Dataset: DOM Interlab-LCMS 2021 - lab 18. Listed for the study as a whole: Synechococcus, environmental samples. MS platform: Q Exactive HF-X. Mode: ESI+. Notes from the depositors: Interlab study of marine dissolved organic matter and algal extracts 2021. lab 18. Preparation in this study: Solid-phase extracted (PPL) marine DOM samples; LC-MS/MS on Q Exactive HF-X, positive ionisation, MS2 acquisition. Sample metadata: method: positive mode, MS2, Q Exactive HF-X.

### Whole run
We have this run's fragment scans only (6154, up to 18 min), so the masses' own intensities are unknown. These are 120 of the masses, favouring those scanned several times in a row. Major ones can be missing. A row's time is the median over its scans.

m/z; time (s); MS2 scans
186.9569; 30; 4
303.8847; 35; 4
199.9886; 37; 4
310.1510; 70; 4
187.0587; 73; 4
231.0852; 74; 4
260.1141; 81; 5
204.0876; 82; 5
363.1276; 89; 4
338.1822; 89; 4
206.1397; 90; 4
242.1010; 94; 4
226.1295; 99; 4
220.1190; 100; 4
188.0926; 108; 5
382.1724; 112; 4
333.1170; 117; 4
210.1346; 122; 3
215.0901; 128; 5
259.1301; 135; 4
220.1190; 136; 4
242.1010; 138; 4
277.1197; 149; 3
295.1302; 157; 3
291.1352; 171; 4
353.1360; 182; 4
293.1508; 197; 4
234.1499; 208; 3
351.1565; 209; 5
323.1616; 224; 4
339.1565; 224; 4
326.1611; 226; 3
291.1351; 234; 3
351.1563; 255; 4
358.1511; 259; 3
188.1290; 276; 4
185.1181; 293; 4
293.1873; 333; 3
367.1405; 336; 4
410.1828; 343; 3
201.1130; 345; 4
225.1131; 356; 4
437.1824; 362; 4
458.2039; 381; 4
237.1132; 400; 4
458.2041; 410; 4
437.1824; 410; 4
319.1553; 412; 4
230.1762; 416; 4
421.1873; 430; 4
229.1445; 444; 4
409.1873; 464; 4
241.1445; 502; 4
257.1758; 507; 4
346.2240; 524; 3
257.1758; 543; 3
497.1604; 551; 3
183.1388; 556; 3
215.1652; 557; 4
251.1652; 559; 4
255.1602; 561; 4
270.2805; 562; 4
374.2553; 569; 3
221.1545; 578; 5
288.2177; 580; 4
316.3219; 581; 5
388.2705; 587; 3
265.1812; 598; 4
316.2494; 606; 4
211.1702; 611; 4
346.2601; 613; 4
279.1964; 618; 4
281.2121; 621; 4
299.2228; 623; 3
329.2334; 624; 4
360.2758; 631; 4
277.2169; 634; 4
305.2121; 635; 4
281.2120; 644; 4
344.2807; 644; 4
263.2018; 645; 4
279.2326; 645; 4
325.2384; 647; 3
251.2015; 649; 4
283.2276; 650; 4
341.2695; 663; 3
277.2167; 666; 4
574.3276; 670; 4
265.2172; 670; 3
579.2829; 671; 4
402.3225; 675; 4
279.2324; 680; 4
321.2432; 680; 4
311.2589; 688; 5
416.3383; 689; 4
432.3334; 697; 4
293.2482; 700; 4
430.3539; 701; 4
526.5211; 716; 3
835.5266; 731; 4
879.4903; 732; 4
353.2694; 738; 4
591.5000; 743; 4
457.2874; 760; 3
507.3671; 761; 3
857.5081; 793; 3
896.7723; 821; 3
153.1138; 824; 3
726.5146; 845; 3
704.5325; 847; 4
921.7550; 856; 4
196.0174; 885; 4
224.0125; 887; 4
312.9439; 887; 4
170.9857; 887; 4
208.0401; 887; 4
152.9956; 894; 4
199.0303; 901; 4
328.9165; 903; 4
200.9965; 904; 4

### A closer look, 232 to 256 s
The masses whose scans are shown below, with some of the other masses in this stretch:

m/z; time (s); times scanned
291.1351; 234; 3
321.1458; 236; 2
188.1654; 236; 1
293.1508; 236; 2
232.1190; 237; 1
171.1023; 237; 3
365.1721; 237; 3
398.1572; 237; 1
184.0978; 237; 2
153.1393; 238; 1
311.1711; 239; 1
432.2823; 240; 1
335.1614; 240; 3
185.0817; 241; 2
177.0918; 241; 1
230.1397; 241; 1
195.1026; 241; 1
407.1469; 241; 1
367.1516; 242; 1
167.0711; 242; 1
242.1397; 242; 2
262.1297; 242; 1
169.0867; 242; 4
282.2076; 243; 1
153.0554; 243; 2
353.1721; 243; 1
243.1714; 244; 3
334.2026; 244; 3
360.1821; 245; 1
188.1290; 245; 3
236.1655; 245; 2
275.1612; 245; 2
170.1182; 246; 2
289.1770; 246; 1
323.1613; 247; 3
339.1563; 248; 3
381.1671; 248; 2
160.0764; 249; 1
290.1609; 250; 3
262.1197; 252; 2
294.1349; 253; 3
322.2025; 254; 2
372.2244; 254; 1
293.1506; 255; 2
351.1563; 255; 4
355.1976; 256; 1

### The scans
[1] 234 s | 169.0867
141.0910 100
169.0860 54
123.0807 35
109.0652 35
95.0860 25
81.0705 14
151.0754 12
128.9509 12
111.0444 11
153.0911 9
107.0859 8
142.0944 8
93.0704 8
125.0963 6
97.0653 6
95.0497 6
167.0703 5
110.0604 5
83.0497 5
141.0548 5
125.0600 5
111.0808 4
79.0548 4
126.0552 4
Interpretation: Composition C9H13O3+; not identified further. Estimated probability 1.00.
Peaks: 79.0548 C6H7+ (C3H6O3 lost); 81.0705 C6H9+ (C3H4O3 lost); 83.0497 C5H7O+ (C4H6O2 lost); 93.0704 C7H9+ (C2H4O3 lost); 95.0497 C6H7O+ (C3H6O2 lost); 95.0860 C7H11+ (C2H2O3 lost); 97.0653 C6H9O+ (C3H4O2 lost); 107.0859 C8H11+ (CH2O3 lost); 109.0652 C7H9O+ (C2H4O2 lost); 111.0444 C6H7O2+ (C3H6O lost); 111.0808 C7H11O+ (C2H2O2 lost); 123.0807 C8H11O+ (CH2O2 lost); 125.0600 C7H9O2+ (C2H4O lost); 125.0963 C8H13O+ (CO2 lost); 141.0548 C7H9O3+ (C2H4 lost); 141.0910 C8H13O2+ (CO lost); 151.0754 C9H11O2+ (H2O lost); 169.0860 C9H13O3+ precursor

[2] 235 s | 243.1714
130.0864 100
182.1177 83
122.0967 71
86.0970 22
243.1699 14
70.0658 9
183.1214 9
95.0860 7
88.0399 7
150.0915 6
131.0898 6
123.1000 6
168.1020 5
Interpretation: C12H23N2O3+; most likely C12H22N2O3 as [M+H]+. No structure assigned. Estimated probability 0.92. Likely class: Carboxylic acids and derivatives.
Possible structures for C12H22N2O3 [M+H]+ (probability): CCC(C)C(N)C(=O)N1CCCC1C(=O)OC (in silico) (0.13); none of these (0.87)
Peaks: 70.0658 C4H8N+ (C8H15NO3 lost); 86.0970 C5H12N+ (C7H11NO3 lost); 88.0399 C3H6NO2+ (C9H17NO lost); 95.0860 C7H11+ (C5H12N2O3 lost); 122.0967 C8H12N+ (C4H11NO3 lost); 130.0864 C6H12NO2+ (C6H11NO lost); 150.0915 C9H12NO+; 168.1020 C9H14NO2+ (C3H9NO lost); 182.1177 C10H16NO2+ (C2H7NO lost); 243.1699 C12H23N2O3+ precursor

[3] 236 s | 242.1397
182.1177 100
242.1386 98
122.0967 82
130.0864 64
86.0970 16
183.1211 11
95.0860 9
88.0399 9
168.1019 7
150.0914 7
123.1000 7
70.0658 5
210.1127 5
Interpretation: Composition C12H20NO4+; not identified further. Estimated probability 1.00. Likely class: Carboxylic acids and derivatives.
Peaks: 70.0658 C4H8N+ (C8H12O4 lost); 86.0970 C5H12N+ (C7H8O4 lost); 88.0399 C3H6NO2+ (C9H14O2 lost); 95.0860 C7H11+ (C5H9NO4 lost); 122.0967 C8H12N+ (C4H8O4 lost); 130.0864 C6H12NO2+ (C6H8O2 lost); 150.0914 C9H12NO+ (C3H8O3 lost); 168.1019 C9H14NO2+ (C3H6O2 lost); 182.1177 C10H16NO2+ (C2H4O2 lost); 210.1127 C11H16NO3+ (CH4O lost); 242.1386 C12H20NO4+ precursor

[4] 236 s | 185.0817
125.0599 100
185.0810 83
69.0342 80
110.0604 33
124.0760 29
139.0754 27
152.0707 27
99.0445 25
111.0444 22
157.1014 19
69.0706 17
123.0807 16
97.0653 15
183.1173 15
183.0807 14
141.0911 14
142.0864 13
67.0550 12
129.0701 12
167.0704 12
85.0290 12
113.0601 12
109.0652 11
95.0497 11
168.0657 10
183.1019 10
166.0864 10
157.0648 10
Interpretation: Composition C9H13O4+; not identified further. Estimated probability 0.99.
Possible structures for C9H12O4 [M+H]+ (probability): nonane-2,3,6,8-tetrone, CC(=O)CC(=O)CCC(=O)C(C)=O (0.19); methyl 2-hydroxy-6-methyl-4-oxocyclohex-2-ene-1-carboxylate, COC(=O)C1C(O)=CC(=O)CC1C (0.06); none of these (0.75)
Peaks: 67.0550 C5H7+ (C4H6O4 lost); 69.0342 C4H5O+ (C5H8O3 lost); 69.0706 C5H9+ (C4H4O4 lost); 85.0290 C4H5O2+ (C5H8O2 lost); 95.0497 C6H7O+ (C3H6O3 lost); 97.0653 C6H9O+ (C3H4O3 lost); 99.0445 C5H7O2+ (C4H6O2 lost); 109.0652 C7H9O+ (C2H4O3 lost); 111.0444 C6H7O2+ (C3H6O2 lost); 113.0601 C6H9O2+ (C3H4O2 lost); 123.0807 C8H11O+ (CH2O3 lost); 125.0599 C7H9O2+ (C2H4O2 lost); 139.0754 C8H11O2+ (CH2O2 lost); 141.0911 C8H13O2+ (CO2 lost); 167.0704 C9H11O3+ (H2O lost); 185.0810 C9H13O4+ precursor

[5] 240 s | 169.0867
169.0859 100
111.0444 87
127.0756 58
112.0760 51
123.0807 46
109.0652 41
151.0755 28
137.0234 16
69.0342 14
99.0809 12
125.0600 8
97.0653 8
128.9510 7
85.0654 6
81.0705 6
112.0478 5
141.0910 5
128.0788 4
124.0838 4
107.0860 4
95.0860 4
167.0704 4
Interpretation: C9H13O3+; most likely C9H12O3 as [M+H]+. No structure assigned. Estimated probability 0.86.
Possible structures for C9H12O3 [M+H]+ (probability): 2-methyl-2-(2-oxopropyl)cyclopentane-1,3-dione, CC(=O)CC1(C)C(=O)CCC1=O (0.04); 2-(3-oxobutyl)cyclopentane-1,3-dione, CC(=O)CCC1C(=O)CCC1=O (0.04); 2-acetyl-5-methylcyclohexane-1,3-dione, CC(=O)C1C(=O)CC(C)CC1=O (0.03); none of these (0.89)
Peaks: 69.0342 C4H5O+ (C5H8O2 lost); 81.0705 C6H9+ (C3H4O3 lost); 85.0654 C5H9O+ (C4H4O2 lost); 95.0860 C7H11+ (C2H2O3 lost); 97.0653 C6H9O+ (C3H4O2 lost); 99.0809 C6H11O+ (C3H2O2 lost); 107.0860 C8H11+ (CH2O3 lost); 109.0652 C7H9O+ (C2H4O2 lost); 111.0444 C6H7O2+ (C3H6O lost); 123.0807 C8H11O+ (CH2O2 lost); 125.0600 C7H9O2+ (C2H4O lost); 127.0756 C7H11O2+ (C2H2O lost); 141.0910 C8H13O2+ (CO lost); 151.0755 C9H11O2+ (H2O lost); 169.0859 C9H13O3+ precursor

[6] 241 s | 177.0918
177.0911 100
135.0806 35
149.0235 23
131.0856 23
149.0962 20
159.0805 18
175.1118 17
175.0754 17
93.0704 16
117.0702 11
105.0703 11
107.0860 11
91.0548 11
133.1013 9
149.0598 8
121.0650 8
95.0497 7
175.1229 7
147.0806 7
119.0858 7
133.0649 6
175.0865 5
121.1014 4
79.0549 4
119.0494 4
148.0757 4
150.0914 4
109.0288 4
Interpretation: Composition C11H13O2+; not identified further. May be an in-source fragment. Estimated probability 1.00.
Peaks: 79.0549 C6H7+ (C5H6O2 lost); 91.0548 C7H7+ (C4H6O2 lost); 93.0704 C7H9+ (C4H4O2 lost); 95.0497 C6H7O+ (C5H6O lost); 105.0703 C8H9+ (C3H4O2 lost); 107.0860 C8H11+ (C3H2O2 lost); 109.0288 C6H5O2+ (C5H8 lost); 117.0702 C9H9+ (C2H4O2 lost); 119.0494 C8H7O+ (C3H6O lost); 119.0858 C9H11+ (C2H2O2 lost); 121.0650 C8H9O+ (C3H4O lost); 131.0856 C10H11+ (CH2O2 lost); 133.0649 C9H9O+ (C2H4O lost); 133.1013 C10H13+ (CO2 lost); 135.0806 C9H11O+ (C2H2O lost); 147.0806 C10H11O+ (CH2O lost); 149.0598 C9H9O2+ (C2H4 lost); 149.0962 C10H13O+ (CO lost); 159.0805 C11H11O+ (H2O lost); 177.0911 C11H13O2+ precursor

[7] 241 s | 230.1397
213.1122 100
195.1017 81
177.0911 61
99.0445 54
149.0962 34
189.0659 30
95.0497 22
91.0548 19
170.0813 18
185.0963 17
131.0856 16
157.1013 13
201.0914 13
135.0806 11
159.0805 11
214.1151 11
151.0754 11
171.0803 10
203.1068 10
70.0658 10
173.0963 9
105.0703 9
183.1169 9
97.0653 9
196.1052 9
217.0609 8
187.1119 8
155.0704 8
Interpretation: Composition C11H20NO4+; not identified further. Estimated probability 1.00.
Peaks: 91.0548 C7H7+; 95.0497 C6H7O+ (C5H13NO3 lost); 97.0653 C6H9O+ (C5H11NO3 lost); 99.0445 C5H7O2+ (C6H13NO2 lost); 105.0703 C8H9+; 131.0856 C10H11+; 135.0806 C9H11O+; 149.0962 C10H13O+; 151.0754 C9H11O2+; 155.0704 C8H11O3+ (C3H9NO lost); 159.0805 C11H11O+; 170.0813 C8H12NO3+ (C3H8O lost); 177.0911 C11H13O2+ (2 H2O + NH3 lost); 195.1017 C11H15O3+ (H2O + NH3 lost); 213.1122 C11H17O4+ (NH3 lost)

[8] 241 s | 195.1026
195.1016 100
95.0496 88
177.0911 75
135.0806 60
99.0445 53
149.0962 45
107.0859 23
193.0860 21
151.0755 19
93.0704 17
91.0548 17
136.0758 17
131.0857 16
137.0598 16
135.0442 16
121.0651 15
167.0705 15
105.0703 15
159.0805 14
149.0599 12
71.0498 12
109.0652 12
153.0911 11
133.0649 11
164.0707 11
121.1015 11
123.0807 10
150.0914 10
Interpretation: Composition C11H15O3+; not identified further. Estimated probability 1.00.
Peaks: 71.0498 C4H7O+ (C7H8O2 lost); 91.0548 C7H7+ (C4H8O3 lost); 93.0704 C7H9+ (C4H6O3 lost); 95.0496 C6H7O+ (C5H8O2 lost); 99.0445 C5H7O2+ (C6H8O lost); 105.0703 C8H9+ (C3H6O3 lost); 107.0859 C8H11+ (C3H4O3 lost); 109.0652 C7H9O+ (C4H6O2 lost); 121.0651 C8H9O+ (C3H6O2 lost); 123.0807 C8H11O+ (C3H4O2 lost); 131.0857 C10H11+ (CH2O2 + H2O lost); 133.0649 C9H9O+ (C2H6O2 lost); 135.0442 C8H7O2+ (C3H8O lost); 135.0806 C9H11O+ (C2H4O2 lost); 137.0598 C8H9O2+ (C3H6O lost); 149.0599 C9H9O2+ (C2H6O lost); 149.0962 C10H13O+ (CH2O2 lost); 151.0755 C9H11O2+ (C2H4O lost); 153.0911 C9H13O2+ (C2H2O lost); 159.0805 C11H11O+ (2 H2O lost); 167.0705 C9H11O3+ (C2H4 lost); 177.0911 C11H13O2+ (H2O lost); 195.1016 C11H15O3+ precursor

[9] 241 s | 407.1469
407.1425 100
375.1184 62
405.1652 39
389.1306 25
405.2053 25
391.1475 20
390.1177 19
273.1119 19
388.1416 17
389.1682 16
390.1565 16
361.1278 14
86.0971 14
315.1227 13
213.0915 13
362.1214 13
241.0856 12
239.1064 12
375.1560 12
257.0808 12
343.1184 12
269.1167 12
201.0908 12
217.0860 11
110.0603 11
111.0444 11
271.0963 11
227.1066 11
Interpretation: Neutral losses: CH4O to 375.1184. Small ions: 111.0444 C6H7O2+, 86.0971 C5H12N+.

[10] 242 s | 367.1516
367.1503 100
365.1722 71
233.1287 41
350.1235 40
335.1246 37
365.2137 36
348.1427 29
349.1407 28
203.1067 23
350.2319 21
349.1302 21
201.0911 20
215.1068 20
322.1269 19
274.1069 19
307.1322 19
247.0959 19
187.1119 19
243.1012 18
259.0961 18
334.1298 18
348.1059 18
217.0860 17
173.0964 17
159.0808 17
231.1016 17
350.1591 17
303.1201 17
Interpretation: Neutral losses: NH3 to 350.1235, H2O to 349.1407, CH4O to 335.1246.

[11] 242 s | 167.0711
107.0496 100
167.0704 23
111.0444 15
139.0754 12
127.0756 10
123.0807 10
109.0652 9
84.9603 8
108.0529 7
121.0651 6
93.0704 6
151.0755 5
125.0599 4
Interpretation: Composition C9H11O3+; not identified further. Estimated probability 1.00.
Peaks: 93.0704 C7H9+ (C2H2O3 lost); 107.0496 C7H7O+ (C2H4O2 lost); 109.0652 C7H9O+ (C2H2O2 lost); 111.0444 C6H7O2+ (C3H4O lost); 121.0651 C8H9O+ (CH2O2 lost); 123.0807 C8H11O+ (CO2 lost); 125.0599 C7H9O2+ (C2H2O lost); 139.0754 C8H11O2+ (CO lost); 167.0704 C9H11O3+ precursor

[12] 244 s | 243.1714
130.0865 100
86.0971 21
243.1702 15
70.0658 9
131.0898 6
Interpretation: C12H23N2O3+; most likely C12H22N2O3 as [M+H]+. No structure assigned. Estimated probability 0.96. Likely class: Carboxylic acids and derivatives.
Peaks: 70.0658 C4H8N+ (C8H15NO3 lost); 86.0971 C5H12N+ (C7H11NO3 lost); 130.0865 C6H12NO2+ (C6H11NO lost); 243.1702 C12H23N2O3+ precursor

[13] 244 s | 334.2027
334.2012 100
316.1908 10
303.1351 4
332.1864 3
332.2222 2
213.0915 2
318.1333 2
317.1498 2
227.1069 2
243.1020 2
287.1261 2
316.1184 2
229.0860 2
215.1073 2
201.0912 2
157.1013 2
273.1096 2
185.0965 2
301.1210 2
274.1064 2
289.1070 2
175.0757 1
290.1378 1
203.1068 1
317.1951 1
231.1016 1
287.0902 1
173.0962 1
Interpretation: Composition C19H28NO4+; not identified further. Estimated probability 0.98.
Peaks: 157.1013 C12H13+ (C7H15NO4 lost); 173.0962 C12H13O+ (C7H15NO3 lost); 175.0757 C11H11O2+ (C8H17NO2 lost); 185.0965 C13H13O+ (C6H15NO3 lost); 201.0912 C13H13O2+ (C6H15NO2 lost); 203.1068 C13H15O2+ (C6H13NO2 lost); 215.1073 C14H15O2+ (C5H13NO2 lost); 231.1016 C14H15O3+ (C5H13NO lost); 290.1378 C16H20NO4+ (C3H8 lost); 316.1908 C19H26NO3+ (H2O lost); 334.2012 C19H28NO4+ precursor

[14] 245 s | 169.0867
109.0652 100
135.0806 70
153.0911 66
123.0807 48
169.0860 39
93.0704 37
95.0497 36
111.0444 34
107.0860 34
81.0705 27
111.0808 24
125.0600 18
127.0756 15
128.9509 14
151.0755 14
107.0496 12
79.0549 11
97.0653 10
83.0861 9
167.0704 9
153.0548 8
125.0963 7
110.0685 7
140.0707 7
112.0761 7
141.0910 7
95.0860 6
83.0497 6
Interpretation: Composition C9H13O3+; not identified further. Estimated probability 0.99.
Peaks: 79.0549 C6H7+ (C3H6O3 lost); 81.0705 C6H9+ (C3H4O3 lost); 83.0497 C5H7O+ (C4H6O2 lost); 83.0861 C6H11+ (C3H2O3 lost); 93.0704 C7H9+ (C2H4O3 lost); 95.0497 C6H7O+ (C3H6O2 lost); 95.0860 C7H11+ (C2H2O3 lost); 97.0653 C6H9O+ (C3H4O2 lost); 107.0496 C7H7O+ (C2H6O2 lost); 107.0860 C8H11+ (CH2O3 lost); 109.0652 C7H9O+ (C2H4O2 lost); 111.0444 C6H7O2+ (C3H6O lost); 111.0808 C7H11O+ (C2H2O2 lost); 123.0807 C8H11O+ (CH2O2 lost); 125.0600 C7H9O2+ (C2H4O lost); 125.0963 C8H13O+ (CO2 lost); 127.0756 C7H11O2+ (C2H2O lost); 141.0910 C8H13O2+ (CO lost); 151.0755 C9H11O2+ (H2O lost); 153.0548 C8H9O3+ (CH4 lost); 169.0860 C9H13O3+ precursor

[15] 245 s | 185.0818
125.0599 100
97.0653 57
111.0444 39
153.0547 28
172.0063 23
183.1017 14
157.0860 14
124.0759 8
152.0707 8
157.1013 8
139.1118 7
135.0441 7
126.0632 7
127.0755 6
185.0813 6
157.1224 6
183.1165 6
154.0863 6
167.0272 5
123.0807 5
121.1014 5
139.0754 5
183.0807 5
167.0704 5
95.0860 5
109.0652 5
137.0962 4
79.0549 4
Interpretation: Composition C9H13O4+; not identified further. Estimated probability 1.00.
Peaks: 79.0549 C6H7+ (C3H6O4 lost); 95.0860 C7H11+ (C2H2O4 lost); 97.0653 C6H9O+ (C3H4O3 lost); 109.0652 C7H9O+ (C2H4O3 lost); 111.0444 C6H7O2+ (C3H6O2 lost); 123.0807 C8H11O+ (CH2O3 lost); 125.0599 C7H9O2+ (C2H4O2 lost); 127.0755 C7H11O2+ (C2H2O2 lost); 135.0441 C8H7O2+; 139.0754 C8H11O2+ (CH2O2 lost); 153.0547 C8H9O3+ (CH4O lost); 157.0860 C8H13O3+ (CO lost); 167.0704 C9H11O3+ (H2O lost); 185.0813 C9H13O4+ precursor

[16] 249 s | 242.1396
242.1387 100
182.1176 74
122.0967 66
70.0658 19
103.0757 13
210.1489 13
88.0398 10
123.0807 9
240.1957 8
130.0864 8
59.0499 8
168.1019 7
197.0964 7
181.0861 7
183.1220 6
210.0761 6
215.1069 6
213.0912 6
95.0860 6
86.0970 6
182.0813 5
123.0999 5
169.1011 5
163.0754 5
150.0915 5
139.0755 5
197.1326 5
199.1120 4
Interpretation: C12H20NO4+; most likely C12H19NO4 as [M+H]+. No structure assigned. Estimated probability 0.96.
Possible structures for C12H19NO4 [M+H]+ (probability): C=C(C)C1CNC(C(=O)OC)C1CC(=O)OC (0.16); none of these (0.84)
Peaks: 59.0499 C3H7O+ (C9H13NO3 lost); 70.0658 C4H8N+ (C8H12O4 lost); 86.0970 C5H12N+ (C7H8O4 lost); 88.0398 C3H6NO2+ (C9H14O2 lost); 95.0860 C7H11+ (C5H9NO4 lost); 103.0757 C5H11O2+ (C7H9NO2 lost); 122.0967 C8H12N+ (C4H8O4 lost); 123.0807 C8H11O+ (C4H9NO3 lost); 130.0864 C6H12NO2+ (C6H8O2 lost); 139.0755 C8H11O2+ (C4H9NO2 lost); 150.0915 C9H12NO+ (C3H8O3 lost); 163.0754 C10H11O2+; 168.1019 C9H14NO2+ (C3H6O2 lost); 181.0861 C10H13O3+ (C2H7NO lost); 182.0813 C9H12NO3+ (C3H8O lost); 182.1176 C10H16NO2+ (C2H4O2 lost); 242.1387 C12H20NO4+ precursor

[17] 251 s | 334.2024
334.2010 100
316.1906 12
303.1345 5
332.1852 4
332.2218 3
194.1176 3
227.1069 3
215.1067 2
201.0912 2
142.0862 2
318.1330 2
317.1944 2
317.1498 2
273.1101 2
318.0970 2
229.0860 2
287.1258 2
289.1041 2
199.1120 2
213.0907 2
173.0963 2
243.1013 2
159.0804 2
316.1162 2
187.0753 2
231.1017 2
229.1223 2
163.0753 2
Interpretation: Composition C19H28NO4+; not identified further.

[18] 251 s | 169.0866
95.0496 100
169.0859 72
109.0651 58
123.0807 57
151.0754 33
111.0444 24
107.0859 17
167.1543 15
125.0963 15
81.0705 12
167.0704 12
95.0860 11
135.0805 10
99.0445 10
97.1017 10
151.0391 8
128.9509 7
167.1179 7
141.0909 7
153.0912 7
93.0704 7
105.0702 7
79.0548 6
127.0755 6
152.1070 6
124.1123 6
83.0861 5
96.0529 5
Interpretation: Composition C9H13O3+; not identified further. Estimated probability 0.99.
Peaks: 79.0548 C6H7+ (C3H6O3 lost); 81.0705 C6H9+ (C3H4O3 lost); 83.0861 C6H11+ (C3H2O3 lost); 93.0704 C7H9+ (C2H4O3 lost); 95.0496 C6H7O+ (C3H6O2 lost); 95.0860 C7H11+ (C2H2O3 lost); 97.1017 C7H13+ (C2O3 lost); 99.0445 C5H7O2+ (C4H6O lost); 105.0702 C8H9+ (CH2O2 + H2O lost); 107.0859 C8H11+ (CH2O3 lost); 109.0651 C7H9O+ (C2H4O2 lost); 111.0444 C6H7O2+ (C3H6O lost); 123.0807 C8H11O+ (CH2O2 lost); 125.0963 C8H13O+ (CO2 lost); 127.0755 C7H11O2+ (C2H2O lost); 141.0909 C8H13O2+ (CO lost); 151.0754 C9H11O2+ (H2O lost); 169.0859 C9H13O3+ precursor

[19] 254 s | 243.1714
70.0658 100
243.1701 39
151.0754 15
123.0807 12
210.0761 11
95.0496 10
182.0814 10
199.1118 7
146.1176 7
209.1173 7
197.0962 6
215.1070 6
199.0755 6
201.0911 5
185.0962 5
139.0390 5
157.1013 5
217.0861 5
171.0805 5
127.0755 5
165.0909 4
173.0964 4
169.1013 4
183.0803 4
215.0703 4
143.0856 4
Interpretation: C12H23N2O3+; most likely C12H22N2O3 as [M+H]+. No structure assigned. Estimated probability 0.98.
Peaks: 70.0658 C4H8N+ (C8H15NO3 lost); 95.0496 C6H7O+ (C6H16N2O2 lost); 123.0807 C8H11O+ (C4H12N2O2 lost); 127.0755 C7H11O2+ (C5H12N2O lost); 143.0856 C11H11+; 146.1176 C7H16NO2+ (C5H7NO lost); 151.0754 C9H11O2+; 165.0909 C10H13O2+; 243.1701 C12H23N2O3+ precursor

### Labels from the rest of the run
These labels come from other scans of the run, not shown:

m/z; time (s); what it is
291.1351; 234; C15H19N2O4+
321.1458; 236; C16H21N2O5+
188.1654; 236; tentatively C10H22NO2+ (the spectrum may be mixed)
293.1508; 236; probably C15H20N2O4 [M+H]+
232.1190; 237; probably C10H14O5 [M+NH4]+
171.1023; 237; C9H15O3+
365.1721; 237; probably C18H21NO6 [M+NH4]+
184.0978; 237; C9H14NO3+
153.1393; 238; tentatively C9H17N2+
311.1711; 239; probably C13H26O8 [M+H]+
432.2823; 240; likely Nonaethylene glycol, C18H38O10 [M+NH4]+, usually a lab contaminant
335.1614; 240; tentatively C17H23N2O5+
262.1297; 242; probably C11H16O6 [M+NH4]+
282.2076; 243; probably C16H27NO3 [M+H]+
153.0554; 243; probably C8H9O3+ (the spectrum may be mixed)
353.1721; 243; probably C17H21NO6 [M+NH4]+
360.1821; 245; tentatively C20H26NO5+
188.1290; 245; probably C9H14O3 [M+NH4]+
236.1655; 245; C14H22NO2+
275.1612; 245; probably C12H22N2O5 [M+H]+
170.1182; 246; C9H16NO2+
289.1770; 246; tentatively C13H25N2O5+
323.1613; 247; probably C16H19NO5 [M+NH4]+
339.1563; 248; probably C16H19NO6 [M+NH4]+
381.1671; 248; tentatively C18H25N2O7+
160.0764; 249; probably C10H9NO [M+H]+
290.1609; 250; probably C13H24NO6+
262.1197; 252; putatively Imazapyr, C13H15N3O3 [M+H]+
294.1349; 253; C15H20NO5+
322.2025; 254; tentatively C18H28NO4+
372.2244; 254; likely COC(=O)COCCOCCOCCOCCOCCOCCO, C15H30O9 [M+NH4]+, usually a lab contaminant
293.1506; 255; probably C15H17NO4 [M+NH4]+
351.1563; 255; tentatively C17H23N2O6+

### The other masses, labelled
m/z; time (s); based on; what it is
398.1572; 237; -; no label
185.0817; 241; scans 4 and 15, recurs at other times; C9H13O4+ (perhaps background, or a peak's tail)
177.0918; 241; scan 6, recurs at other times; C11H13O2+ (perhaps background, or a peak's tail)
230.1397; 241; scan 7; C11H20NO4+
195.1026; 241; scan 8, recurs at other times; C11H15O3+ (perhaps background, or a peak's tail)
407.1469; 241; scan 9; no label
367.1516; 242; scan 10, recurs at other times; no label (perhaps background, or a peak's tail)
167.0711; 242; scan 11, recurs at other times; C9H11O3+ (perhaps background, or a peak's tail)
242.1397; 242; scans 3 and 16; probably C12H19NO4 [M+H]+
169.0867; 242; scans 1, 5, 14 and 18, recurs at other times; probably C9H12O3 [M+H]+ (perhaps background, or a peak's tail)
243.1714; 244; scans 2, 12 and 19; probably C12H22N2O3 [M+H]+
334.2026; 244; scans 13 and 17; C19H28NO4+
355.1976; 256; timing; probably [M+H]+ of the molecule that gives 372.2244 (likely COC(=O)COCCOCCOCCOCCOCCOCCO), usually a lab contaminant

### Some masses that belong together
- At 254 s, 2 masses probably come from one molecule, likely COC(=O)COCCOCCOCCOCCOCCOCCO (C15H30O9), usually a lab contaminant: 372.2244 [M+NH4]+ and 355.1976 [M+H]+.